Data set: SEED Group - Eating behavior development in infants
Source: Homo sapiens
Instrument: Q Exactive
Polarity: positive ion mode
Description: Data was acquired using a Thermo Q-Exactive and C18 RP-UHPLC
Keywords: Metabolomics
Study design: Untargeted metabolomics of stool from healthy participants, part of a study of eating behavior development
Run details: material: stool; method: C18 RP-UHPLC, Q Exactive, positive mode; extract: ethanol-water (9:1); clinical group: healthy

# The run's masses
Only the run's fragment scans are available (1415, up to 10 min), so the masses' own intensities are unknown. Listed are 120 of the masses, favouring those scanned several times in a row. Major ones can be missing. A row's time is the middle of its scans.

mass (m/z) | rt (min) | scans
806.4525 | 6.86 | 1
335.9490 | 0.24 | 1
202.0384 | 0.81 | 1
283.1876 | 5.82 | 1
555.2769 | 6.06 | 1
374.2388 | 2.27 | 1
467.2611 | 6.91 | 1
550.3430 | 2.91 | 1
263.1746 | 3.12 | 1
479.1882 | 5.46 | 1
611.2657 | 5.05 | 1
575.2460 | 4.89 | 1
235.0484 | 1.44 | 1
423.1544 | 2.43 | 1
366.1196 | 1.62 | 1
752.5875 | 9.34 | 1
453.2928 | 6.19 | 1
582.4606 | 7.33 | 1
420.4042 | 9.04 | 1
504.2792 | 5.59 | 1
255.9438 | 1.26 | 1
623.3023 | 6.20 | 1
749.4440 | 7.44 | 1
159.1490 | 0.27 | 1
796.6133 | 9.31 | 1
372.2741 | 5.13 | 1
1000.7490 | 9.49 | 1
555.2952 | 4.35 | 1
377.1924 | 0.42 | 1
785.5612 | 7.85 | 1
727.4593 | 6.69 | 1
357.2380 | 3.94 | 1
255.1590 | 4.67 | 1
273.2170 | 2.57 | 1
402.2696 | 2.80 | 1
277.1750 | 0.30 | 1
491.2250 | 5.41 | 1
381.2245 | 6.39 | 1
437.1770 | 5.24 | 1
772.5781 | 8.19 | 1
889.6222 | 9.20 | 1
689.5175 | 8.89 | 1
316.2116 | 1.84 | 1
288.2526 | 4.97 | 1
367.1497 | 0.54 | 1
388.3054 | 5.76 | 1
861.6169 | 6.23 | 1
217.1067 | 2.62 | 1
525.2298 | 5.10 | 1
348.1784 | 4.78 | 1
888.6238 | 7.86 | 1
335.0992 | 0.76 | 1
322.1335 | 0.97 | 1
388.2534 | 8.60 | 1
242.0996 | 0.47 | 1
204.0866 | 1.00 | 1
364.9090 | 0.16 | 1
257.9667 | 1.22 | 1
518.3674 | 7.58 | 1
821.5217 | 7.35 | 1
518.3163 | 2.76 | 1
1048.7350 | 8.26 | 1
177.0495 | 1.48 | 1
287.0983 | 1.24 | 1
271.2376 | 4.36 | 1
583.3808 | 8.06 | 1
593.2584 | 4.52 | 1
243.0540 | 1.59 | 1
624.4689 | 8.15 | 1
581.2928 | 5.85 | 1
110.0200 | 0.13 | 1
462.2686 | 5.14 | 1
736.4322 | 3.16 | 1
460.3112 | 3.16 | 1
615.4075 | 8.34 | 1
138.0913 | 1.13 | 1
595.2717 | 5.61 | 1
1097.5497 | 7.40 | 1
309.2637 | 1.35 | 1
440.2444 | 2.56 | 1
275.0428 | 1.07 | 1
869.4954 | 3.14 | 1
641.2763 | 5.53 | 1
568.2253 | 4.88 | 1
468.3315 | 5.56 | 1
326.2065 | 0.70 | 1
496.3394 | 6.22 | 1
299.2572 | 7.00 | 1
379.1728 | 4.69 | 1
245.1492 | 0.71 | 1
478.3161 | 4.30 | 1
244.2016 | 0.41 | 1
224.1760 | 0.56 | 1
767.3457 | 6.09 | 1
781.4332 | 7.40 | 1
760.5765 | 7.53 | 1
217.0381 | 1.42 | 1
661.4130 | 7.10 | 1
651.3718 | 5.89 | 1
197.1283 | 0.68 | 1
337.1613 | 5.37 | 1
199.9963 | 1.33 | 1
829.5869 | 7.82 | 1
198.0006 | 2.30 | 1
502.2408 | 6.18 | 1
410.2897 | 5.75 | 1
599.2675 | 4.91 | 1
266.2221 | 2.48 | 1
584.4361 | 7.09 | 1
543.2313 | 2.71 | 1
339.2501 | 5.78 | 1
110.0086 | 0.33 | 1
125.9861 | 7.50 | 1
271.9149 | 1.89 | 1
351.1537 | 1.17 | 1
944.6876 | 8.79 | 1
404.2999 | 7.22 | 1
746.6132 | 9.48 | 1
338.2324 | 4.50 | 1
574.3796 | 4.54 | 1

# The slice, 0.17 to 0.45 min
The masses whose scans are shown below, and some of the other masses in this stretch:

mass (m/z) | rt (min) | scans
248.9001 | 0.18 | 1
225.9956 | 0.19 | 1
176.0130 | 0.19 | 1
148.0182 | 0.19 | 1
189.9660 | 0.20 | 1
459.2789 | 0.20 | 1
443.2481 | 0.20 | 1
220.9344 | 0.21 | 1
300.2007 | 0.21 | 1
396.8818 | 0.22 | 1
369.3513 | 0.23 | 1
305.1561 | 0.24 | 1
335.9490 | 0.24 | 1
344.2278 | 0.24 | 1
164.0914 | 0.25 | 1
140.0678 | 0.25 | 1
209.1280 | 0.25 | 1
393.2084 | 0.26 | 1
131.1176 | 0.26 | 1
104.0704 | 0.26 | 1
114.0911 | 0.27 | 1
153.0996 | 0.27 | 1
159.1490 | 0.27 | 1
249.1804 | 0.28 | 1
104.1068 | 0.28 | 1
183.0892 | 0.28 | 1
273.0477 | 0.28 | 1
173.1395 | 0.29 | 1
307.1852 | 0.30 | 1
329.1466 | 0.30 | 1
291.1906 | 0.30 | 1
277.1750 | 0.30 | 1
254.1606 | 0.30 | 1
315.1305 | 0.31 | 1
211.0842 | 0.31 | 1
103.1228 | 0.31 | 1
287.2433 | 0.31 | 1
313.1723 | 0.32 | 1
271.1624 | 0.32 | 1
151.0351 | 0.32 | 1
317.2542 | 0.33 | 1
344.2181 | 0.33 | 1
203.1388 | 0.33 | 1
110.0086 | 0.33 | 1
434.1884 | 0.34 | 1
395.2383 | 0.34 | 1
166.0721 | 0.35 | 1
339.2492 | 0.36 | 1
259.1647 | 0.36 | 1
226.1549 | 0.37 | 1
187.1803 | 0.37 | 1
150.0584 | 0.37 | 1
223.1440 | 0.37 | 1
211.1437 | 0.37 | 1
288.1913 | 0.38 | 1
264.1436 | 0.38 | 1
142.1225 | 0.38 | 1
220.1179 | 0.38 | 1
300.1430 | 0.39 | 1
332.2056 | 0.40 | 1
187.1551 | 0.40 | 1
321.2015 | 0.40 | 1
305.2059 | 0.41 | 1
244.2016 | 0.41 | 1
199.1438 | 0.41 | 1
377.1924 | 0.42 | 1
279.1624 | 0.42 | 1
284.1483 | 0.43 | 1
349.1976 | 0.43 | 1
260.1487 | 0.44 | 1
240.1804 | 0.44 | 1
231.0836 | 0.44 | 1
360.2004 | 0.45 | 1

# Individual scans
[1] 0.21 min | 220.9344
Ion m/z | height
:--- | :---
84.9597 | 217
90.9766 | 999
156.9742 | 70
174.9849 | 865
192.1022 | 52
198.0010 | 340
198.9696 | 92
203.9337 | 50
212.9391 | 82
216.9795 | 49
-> Reads as inorganic or metal-containing ion. Confidence 0.80.

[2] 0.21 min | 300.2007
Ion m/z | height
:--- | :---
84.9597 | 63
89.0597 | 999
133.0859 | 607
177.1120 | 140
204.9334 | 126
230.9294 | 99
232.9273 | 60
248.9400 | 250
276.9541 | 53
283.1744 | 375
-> [M+NH4]+ of C12H26O7, probably Hexaethylene glycol, OCCOCCOCCOCCOCCOCCO. Confidence 0.89. Class: Organooxygen compounds.
Annotated peaks:
- 89.0597: C4H9O2+ from *CCOCCO
- 283.1744: C12H27O7+ loss of NH3
Possible structures for C12H26O7 [M+NH4]+ (probability):
- Hexaethylene glycol, OCCOCCOCCOCCOCCOCCO 0.89
- none of these 0.11

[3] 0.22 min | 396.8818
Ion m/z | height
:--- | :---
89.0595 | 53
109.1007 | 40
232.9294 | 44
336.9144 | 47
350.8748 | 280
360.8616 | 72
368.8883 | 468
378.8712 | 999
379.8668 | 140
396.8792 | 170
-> Reads as inorganic or metal-containing ion. Confidence 0.80.

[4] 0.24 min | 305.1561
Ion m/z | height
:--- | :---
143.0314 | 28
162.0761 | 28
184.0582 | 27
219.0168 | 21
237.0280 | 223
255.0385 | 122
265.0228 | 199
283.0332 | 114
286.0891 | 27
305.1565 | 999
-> Elutes with scan 2, and together they fit one molecule, C12H26O7, as [M+NH4]+ there and [M+Na]+ here. So this ion is probably C12H26NaO7+.

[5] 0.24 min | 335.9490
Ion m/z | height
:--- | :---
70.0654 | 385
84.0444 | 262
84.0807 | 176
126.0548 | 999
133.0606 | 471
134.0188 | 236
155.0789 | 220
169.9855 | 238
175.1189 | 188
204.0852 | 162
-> Reads as inorganic or metal-containing ion. A better scan would help confirm this. Confidence 0.78.

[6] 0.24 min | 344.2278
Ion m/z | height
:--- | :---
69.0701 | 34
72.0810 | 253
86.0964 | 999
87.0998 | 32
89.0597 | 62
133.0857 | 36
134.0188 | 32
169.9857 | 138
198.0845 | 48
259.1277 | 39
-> The ion is C14H34NO8+. Confidence 0.98. Class: Organooxygen compounds. A better scan would help confirm this.
Annotated peaks:
- 89.0597: C4H9O2+

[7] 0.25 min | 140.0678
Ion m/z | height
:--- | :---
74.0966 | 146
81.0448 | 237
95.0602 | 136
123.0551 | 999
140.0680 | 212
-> Small ions: 95.0602 C5H7N2+, 81.0448 C4H5N2+. Formula: undetermined. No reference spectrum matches.

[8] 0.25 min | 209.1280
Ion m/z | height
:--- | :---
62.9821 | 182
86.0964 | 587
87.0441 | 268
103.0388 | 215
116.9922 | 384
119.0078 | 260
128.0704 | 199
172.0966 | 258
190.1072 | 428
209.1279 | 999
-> Tentative composition C11H17N2O2+.

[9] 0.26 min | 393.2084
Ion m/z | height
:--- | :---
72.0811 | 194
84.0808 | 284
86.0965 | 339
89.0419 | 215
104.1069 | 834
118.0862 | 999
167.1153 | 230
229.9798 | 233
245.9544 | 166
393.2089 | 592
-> Small ions: 118.0862 C5H12NO2+, 104.1069 C5H14NO+, 86.0965 C5H12N+, 84.0808 C5H10N+, 72.0811 C4H10N+. Often a marker: 104.1069 (choline), 86.0965 (leucine or isoleucine immonium), 84.0808 (lysine or pipecolate immonium); isomers are possible. Formula: undetermined. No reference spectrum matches.

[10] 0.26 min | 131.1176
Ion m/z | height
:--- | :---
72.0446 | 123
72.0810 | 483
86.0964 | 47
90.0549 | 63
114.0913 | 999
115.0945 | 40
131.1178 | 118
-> Level 2: N-acetylputrescine | C6H14N2O | [M+H]+ | CC(=O)NCCCCN. Class: Carboximidic acids and derivatives.
Annotated peaks:
- 72.0446: C3H6NO+ loss of C3H9N
- 72.0810: C4H10N+ from *CCCCN
- 86.0964: C5H12N+ loss of CH3NO
- 114.0913: C6H12NO+ loss of NH3
- 131.1178: precursor

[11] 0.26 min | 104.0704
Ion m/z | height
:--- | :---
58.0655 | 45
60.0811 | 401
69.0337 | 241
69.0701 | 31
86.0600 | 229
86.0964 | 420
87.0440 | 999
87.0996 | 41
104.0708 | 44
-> [M+H]+ of C4H9NO2, probably gamma-Aminobutyric acid, NCCCC(=O)O. Confidence 0.75. Class: Carboxylic acids and derivatives.
Annotated peaks:
- 58.0655: C3H8N+ loss of CH2O2
- 60.0811: C3H10N+ loss of CO2
- 69.0337: C4H5O+ loss of H2O + NH3
- 86.0600: C4H8NO+ loss of H2O
- 87.0440: C4H7O2+ loss of NH3
- 104.0708: precursor
Possible structures for C4H9NO2 [M+H]+ (probability):
- gamma-Aminobutyric acid, NCCCC(=O)O 0.75
- none of these 0.25

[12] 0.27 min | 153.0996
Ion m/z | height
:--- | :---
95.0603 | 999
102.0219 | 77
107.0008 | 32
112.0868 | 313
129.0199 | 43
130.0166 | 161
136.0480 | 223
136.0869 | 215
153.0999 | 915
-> Elutes with scan 10, and the two masses fit one molecule, C6H14N2O, as [M+H]+ there and [M+Na]+ here. So this ion is probably C6H14N2NaO+.

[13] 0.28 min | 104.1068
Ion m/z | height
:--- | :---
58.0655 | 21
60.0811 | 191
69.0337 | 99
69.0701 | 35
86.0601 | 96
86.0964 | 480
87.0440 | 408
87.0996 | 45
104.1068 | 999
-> The ion is C5H14NO+. A better scan would help confirm this. Confidence 0.97.
Annotated peaks:
- 58.0655: C3H8N+ loss of C2H6O
- 60.0811: C3H10N+ loss of C2H4O
- 69.0701: C5H9+ loss of H2O + NH3
- 86.0964: C5H12N+ loss of H2O
- 104.1068: precursor

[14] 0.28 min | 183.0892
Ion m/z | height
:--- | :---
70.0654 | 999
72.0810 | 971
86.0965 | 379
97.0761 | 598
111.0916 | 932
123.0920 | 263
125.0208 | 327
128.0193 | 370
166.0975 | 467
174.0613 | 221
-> Small ions: 111.0916 C6H11N2+, 97.0761 C5H9N2+, 86.0965 C5H12N+, 72.0810 C4H10N+, 70.0654 C4H8N+. Often a marker: 86.0965 (leucine or isoleucine immonium), 70.0654 (proline immonium); isomers are possible. Formula: undetermined. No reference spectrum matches.

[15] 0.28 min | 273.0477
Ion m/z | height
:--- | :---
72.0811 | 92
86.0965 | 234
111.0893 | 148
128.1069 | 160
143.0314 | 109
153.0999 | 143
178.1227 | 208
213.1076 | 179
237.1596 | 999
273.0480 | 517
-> Tentative composition C6H14N2O8P+. The call may need more than this one scan. Much of the strong signal is not assigned to this ion.

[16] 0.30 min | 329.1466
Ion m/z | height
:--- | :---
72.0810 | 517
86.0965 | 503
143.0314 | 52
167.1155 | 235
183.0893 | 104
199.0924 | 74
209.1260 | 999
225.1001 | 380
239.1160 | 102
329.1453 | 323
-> Likely formula C13H26N2O5 ([M+K]+, ion C13H26KN2O5+). Another ion of the same compound would help confirm this. Confidence 0.85.
Annotated peaks:
- 72.0810: C4H10N+
- 86.0965: C5H12N+
- 183.0893: C7H16KN2O+
- 225.1001: C9H18KN2O2+
- 239.1160: C10H20KN2O2+ loss of C3H6O3
- 329.1453: precursor

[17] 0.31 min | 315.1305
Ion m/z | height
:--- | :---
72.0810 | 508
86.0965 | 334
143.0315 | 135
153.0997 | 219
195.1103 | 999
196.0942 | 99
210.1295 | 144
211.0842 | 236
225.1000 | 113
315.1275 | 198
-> Tentative composition C15H20N2NaO4+. A better scan would help confirm this. Confidence 0.74.
Annotated peaks:
- 72.0810: C4H10N+
- 86.0965: C5H12N+
- 143.0315: C4H8NaO4+
- 153.0997: C6H14N2NaO+
- 195.1103: C8H16N2NaO2+
- 196.0942: C8H15NNaO3+
- 211.0842: C11H12N2NaO+
- 225.1000: C12H14N2NaO+ loss of C3H6O3

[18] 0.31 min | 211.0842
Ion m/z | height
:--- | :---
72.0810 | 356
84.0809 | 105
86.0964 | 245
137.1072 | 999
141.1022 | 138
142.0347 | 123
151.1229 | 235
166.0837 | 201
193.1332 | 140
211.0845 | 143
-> Tentatively N-(4-acetamidobutyl)acetamide, CC(=O)NCCCCNC(C)=O (C8H16N2O2, [M+K]+). Another ion of the same compound would help confirm this. Confidence 0.56.
Annotated peaks:
- 72.0810: C4H10N+
- 84.0809: C5H10N+
- 86.0964: C5H12N+
- 137.1072: C8H13N2+
- 141.1022: C7H13N2O+ loss of CH3KO
- 211.0845: precursor

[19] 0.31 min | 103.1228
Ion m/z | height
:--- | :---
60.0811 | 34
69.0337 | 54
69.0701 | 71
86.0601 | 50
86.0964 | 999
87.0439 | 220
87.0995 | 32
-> [M+H]+ of C5H14N2, probably Cadaverine, NCCCCCN. Confidence 0.88. Class: Organonitrogen compounds.
Annotated peaks:
- 86.0964: C5H12N+ loss of NH3
Possible structures for C5H14N2 [M+H]+ (probability):
- Cadaverine, NCCCCCN 0.88
- none of these 0.12

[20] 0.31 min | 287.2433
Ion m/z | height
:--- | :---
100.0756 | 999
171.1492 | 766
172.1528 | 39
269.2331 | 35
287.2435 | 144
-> [M+H]+ of C14H30N4O2, probably N1,N12-Diacetylspermine, CC(=O)NCCCNCCCCNCCCNC(C)=O. Confidence 0.73. Class: Carboximidic acids and derivatives.
Annotated peaks:
- 100.0756: C5H10NO+ from *CCCNC(C)=O
- 171.1492: C9H19N2O+ from *CCCCNCCCNC(C)=O
- 287.2435: precursor
Possible structures for C14H30N4O2 [M+H]+ (probability):
- N1,N12-Diacetylspermine, CC(=O)NCCCNCCCCNCCCNC(C)=O 0.73
- none of these 0.27

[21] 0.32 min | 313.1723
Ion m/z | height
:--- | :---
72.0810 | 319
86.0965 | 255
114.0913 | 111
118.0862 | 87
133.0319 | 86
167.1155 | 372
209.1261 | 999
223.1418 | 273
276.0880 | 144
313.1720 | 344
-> Comes out with scan 16, and the two masses fit one molecule, C13H26N2O5, as [M+K]+ there and [M+Na]+ here. Going by this scan only: Mass differences fit C6H10O4 to 167.1155. Small ions: 118.0862 C5H12NO2+, 114.0913 C6H12NO+, 86.0965 C5H12N+, 72.0810 C4H10N+. Often a marker: 86.0965 (leucine or isoleucine immonium); isomers are possible. Formula: undetermined. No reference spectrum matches.

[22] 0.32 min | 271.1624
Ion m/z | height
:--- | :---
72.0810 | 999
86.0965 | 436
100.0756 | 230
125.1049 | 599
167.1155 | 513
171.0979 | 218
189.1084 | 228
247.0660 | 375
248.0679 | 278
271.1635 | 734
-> Likely formula C11H24N2O4 ([M+Na]+, ion C11H24N2NaO4+). A better scan would help confirm this. Confidence 0.72.
Annotated peaks:
- 72.0810: C4H10N+
- 86.0965: C5H12N+
- 100.0756: C5H10NO+
- 125.1049: C5H14N2Na+
- 167.1155: C7H16N2NaO+
- 271.1635: precursor
Possible structures for C11H24N2O4 [M+Na]+ (probability):
- CC1OC(NCCCCCN)C(O)C(O)C1O (in silico) 0.10
- none of these 0.90

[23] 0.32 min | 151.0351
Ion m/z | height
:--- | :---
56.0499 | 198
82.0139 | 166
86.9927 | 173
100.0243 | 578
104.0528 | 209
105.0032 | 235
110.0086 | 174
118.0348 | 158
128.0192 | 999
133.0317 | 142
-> Probably not a sample metabolite as such: magnesium adduct ion, MgC5H7N2O2+. Confidence 0.79.

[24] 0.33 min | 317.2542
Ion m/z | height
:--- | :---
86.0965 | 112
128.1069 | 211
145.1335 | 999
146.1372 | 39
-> Ranked ion formulas (unconfirmed): C15H33N4O3+ 0.69. Top candidate: [M+H]+ of C15H32N4O3. Under C15H33N4O3+: assigned ions: 145.1335 C7H17N2O+, 128.1069 C7H14NO+, 86.0965 C5H12N+. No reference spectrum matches.

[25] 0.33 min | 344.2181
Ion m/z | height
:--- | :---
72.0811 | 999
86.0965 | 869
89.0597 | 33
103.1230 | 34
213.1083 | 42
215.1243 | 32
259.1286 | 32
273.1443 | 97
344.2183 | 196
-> Tentative composition C16H30N3O5+. Confidence 0.57.
Annotated peaks:
- 72.0811: C4H10N+
- 86.0965: C5H12N+
- 273.1443: C12H21N2O5+ loss of C4H9N
- 344.2183: precursor

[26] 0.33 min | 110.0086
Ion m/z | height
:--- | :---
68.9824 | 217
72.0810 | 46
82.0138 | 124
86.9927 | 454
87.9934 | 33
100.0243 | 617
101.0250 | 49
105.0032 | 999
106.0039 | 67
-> Probably not a sample metabolite as such: magnesium adduct ion, MgC3H4NO2+. Confidence 0.96.

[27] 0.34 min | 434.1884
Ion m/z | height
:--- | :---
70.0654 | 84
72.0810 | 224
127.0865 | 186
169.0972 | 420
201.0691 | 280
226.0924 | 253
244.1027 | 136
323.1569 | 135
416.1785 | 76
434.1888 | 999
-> Likely formula C17H31N5O4S2 ([M+H]+, ion C17H32N5O4S2+). Confidence 0.84. Class: Carboxylic acids and derivatives.
Annotated peaks:
- 70.0654: C4H8N+
- 72.0810: C4H10N+
- 127.0865: C6H11N2O+
- 169.0972: C8H13N2O2+
- 244.1027: C14H16N2S+•
- 323.1569: C12H27N4O2S2+
- 416.1785: C17H30N5O3S2+ loss of H2O
- 434.1888: precursor

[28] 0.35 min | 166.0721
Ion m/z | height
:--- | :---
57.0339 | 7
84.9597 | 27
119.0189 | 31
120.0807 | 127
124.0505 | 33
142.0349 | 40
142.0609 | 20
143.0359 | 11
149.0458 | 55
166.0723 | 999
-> The ion is C6H8N5O+. A better scan would help confirm this.

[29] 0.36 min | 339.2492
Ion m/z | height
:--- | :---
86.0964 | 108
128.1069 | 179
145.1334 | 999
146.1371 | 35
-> Small ions: 145.1334 C7H17N2O+, 128.1069 C7H14NO+, 86.0964 C5H12N+. Ranked ion formulas (unconfirmed): C15H35N2O6+ 0.14. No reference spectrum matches.

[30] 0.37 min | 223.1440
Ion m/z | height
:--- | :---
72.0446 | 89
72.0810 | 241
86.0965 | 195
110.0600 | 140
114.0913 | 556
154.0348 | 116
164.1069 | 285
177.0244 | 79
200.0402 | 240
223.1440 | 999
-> Tentative composition C12H19N2O2+. Confidence 0.80.
Annotated peaks:
- 72.0446: C3H6NO+
- 72.0810: C4H10N+
- 86.0965: C5H12N+
- 110.0600: C6H8NO+
- 114.0913: C6H12NO+
- 164.1069: C10H14NO+ loss of C2H5NO
- 223.1440: precursor

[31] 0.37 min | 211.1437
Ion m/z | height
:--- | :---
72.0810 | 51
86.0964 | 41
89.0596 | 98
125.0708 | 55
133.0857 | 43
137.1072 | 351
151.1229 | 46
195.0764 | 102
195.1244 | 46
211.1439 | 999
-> Likely formula C11H18N2O2 ([M+H]+, ion C11H19N2O2+). Confidence 0.85.
Annotated peaks:
- 72.0810: C4H10N+
- 86.0964: C5H12N+
- 125.0708: C6H9N2O+ loss of C5H10O
- 137.1072: C8H13N2+ loss of C3H6O2
- 151.1229: C9H15N2+ loss of C2H4O2
- 195.1244: C11H17NO2+•
- 211.1439: precursor

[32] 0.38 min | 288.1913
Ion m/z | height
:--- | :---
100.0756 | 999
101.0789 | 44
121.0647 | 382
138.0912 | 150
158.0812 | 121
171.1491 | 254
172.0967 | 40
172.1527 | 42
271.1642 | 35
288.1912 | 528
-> Tentatively N1-acetyl,N8-succinylspermidine, CC(=O)NCCCNCCCCNC(=O)CCC(=O)O (C13H25N3O4, [M+H]+). Confidence 0.67.
Annotated peaks:
- 100.0756: C5H10NO+
- 121.0647: C8H9O+
- 138.0912: C8H12NO+
- 158.0812: C7H12NO3+
- 171.1491: C9H19N2O+
- 288.1912: precursor
Possible structures for C13H25N3O4 [M+H]+ (probability):
- N1-acetyl,N8-succinylspermidine, CC(=O)NCCCNCCCCNC(=O)CCC(=O)O 0.67
- N1-succinyl,N8-acetylspermidine, CC(=O)NCCCCNCCCNC(=O)CCC(=O)O 0.05
- none of these 0.28

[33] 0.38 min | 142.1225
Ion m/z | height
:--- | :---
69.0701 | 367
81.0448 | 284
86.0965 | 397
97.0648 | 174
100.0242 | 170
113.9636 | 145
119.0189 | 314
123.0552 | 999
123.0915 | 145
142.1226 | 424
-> Tentative composition C8H16NO+. Much of the strong signal is not assigned to this ion.

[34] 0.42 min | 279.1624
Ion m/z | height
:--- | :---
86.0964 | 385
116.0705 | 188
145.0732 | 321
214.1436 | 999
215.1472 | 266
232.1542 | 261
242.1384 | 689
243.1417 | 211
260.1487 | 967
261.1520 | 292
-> Tentative composition C12H24NO6+. What was isolated is the M+1 isotope of that ion. Confidence 0.69.

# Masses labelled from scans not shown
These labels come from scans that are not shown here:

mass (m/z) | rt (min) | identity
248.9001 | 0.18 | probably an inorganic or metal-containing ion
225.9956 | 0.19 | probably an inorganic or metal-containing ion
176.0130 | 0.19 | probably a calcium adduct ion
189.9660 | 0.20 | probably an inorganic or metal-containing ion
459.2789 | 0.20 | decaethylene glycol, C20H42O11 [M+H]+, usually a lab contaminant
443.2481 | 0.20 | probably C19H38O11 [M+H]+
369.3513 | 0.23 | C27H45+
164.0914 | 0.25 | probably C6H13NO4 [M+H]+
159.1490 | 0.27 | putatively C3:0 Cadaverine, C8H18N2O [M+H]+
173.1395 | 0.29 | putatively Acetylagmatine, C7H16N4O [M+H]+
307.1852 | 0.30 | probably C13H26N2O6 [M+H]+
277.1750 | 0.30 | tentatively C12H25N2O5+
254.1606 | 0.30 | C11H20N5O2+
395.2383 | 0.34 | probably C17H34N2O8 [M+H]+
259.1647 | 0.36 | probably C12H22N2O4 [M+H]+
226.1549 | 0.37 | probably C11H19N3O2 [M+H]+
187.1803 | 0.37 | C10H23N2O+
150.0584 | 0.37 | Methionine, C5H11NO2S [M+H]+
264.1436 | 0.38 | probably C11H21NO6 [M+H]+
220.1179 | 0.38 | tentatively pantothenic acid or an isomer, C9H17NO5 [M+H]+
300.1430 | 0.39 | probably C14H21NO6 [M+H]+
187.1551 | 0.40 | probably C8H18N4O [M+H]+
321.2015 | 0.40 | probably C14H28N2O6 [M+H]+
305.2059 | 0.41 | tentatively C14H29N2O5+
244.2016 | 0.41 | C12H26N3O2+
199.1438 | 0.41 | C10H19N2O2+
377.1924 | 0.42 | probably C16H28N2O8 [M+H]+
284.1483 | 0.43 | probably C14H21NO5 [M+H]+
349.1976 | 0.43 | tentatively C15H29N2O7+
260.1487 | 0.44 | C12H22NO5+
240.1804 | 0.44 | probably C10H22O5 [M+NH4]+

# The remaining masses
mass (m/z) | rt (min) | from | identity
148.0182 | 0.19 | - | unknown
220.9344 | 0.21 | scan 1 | probably an inorganic or metal-containing ion
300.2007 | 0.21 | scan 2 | likely Hexaethylene glycol, C12H26O7 [M+NH4]+, usually a lab contaminant
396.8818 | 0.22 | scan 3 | probably an inorganic or metal-containing ion
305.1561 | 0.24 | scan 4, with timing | probably [M+Na]+ of the molecule that gives 300.2007 (likely Hexaethylene glycol), usually a lab contaminant
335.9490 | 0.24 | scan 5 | probably an inorganic or metal-containing ion
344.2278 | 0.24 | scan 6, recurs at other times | probably C14H34NO8+ (perhaps background, or a peak's tail)
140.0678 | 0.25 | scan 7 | unknown
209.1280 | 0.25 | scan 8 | tentatively C11H17N2O2+
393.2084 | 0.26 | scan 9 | unknown
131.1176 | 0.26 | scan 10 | putatively N-acetylputrescine, C6H14N2O [M+H]+
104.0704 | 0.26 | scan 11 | likely gamma-Aminobutyric acid, C4H9NO2 [M+H]+
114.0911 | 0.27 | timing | probably [M+H-NH3]+ of the molecule that gives 131.1176 (putatively N-acetylputrescine)
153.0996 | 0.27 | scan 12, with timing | probably [M+Na]+ of the molecule that gives 131.1176 (putatively N-acetylputrescine)
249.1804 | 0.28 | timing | probably [M+H]+ of the molecule that gives 271.1624 (C11H24N2O4)
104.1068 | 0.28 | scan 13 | probably C5H14NO+
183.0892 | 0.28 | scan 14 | unknown
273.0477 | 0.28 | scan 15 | tentatively C6H14N2O8P+ (the spectrum may be mixed)
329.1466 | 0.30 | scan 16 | probably C13H26N2O5 [M+K]+
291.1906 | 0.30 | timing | probably [M+H]+ of the molecule that gives 329.1466 (C13H26N2O5)
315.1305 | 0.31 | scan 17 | tentatively C15H20N2NaO4+
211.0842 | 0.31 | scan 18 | tentatively N-(4-acetamidobutyl)acetamide, C8H16N2O2 [M+K]+
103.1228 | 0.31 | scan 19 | likely Cadaverine, C5H14N2 [M+H]+
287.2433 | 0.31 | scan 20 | likely N1,N12-Diacetylspermine, C14H30N4O2 [M+H]+
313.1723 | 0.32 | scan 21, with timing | probably [M+Na]+ of the molecule that gives 329.1466 (C13H26N2O5)
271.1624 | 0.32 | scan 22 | probably C11H24N2O4 [M+Na]+
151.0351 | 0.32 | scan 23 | probably a magnesium adduct ion
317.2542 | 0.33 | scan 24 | unknown
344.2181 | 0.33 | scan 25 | tentatively C16H30N3O5+
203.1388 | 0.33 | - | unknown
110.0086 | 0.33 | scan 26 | probably a magnesium adduct ion
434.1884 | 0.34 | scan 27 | probably C17H31N5O4S2 [M+H]+
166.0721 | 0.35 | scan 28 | probably C6H8N5O+
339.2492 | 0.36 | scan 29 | unknown
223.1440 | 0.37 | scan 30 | tentatively C12H19N2O2+
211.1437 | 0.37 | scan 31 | probably C11H18N2O2 [M+H]+
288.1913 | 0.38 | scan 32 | tentatively N1-acetyl,N8-succinylspermidine, C13H25N3O4 [M+H]+
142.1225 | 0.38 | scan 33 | tentatively C8H16NO+ (the spectrum may be mixed)
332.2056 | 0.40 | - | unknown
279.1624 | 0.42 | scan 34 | perhaps an isotope peak of C12H24NO6+
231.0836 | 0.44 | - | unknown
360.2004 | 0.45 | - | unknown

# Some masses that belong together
- At 0.21 min, 2 masses probably come from one molecule, likely Hexaethylene glycol (C12H26O7), usually a lab contaminant: 300.2007 [M+NH4]+ and 305.1561 [M+Na]+.
- At 0.26 min, 3 masses probably come from one molecule, putatively N-acetylputrescine (C6H14N2O): 131.1176 [M+H]+, 153.0996 [M+Na]+ and 114.0911 [M+H-NH3]+.
- At 0.30 min, 3 masses probably come from one molecule, C13H26N2O5: 329.1466 [M+K]+, 291.1906 [M+H]+ and 313.1723 [M+Na]+.
- At 0.32 min, 2 masses probably come from one molecule, C11H24N2O4: 271.1624 [M+Na]+ and 249.1804 [M+H]+.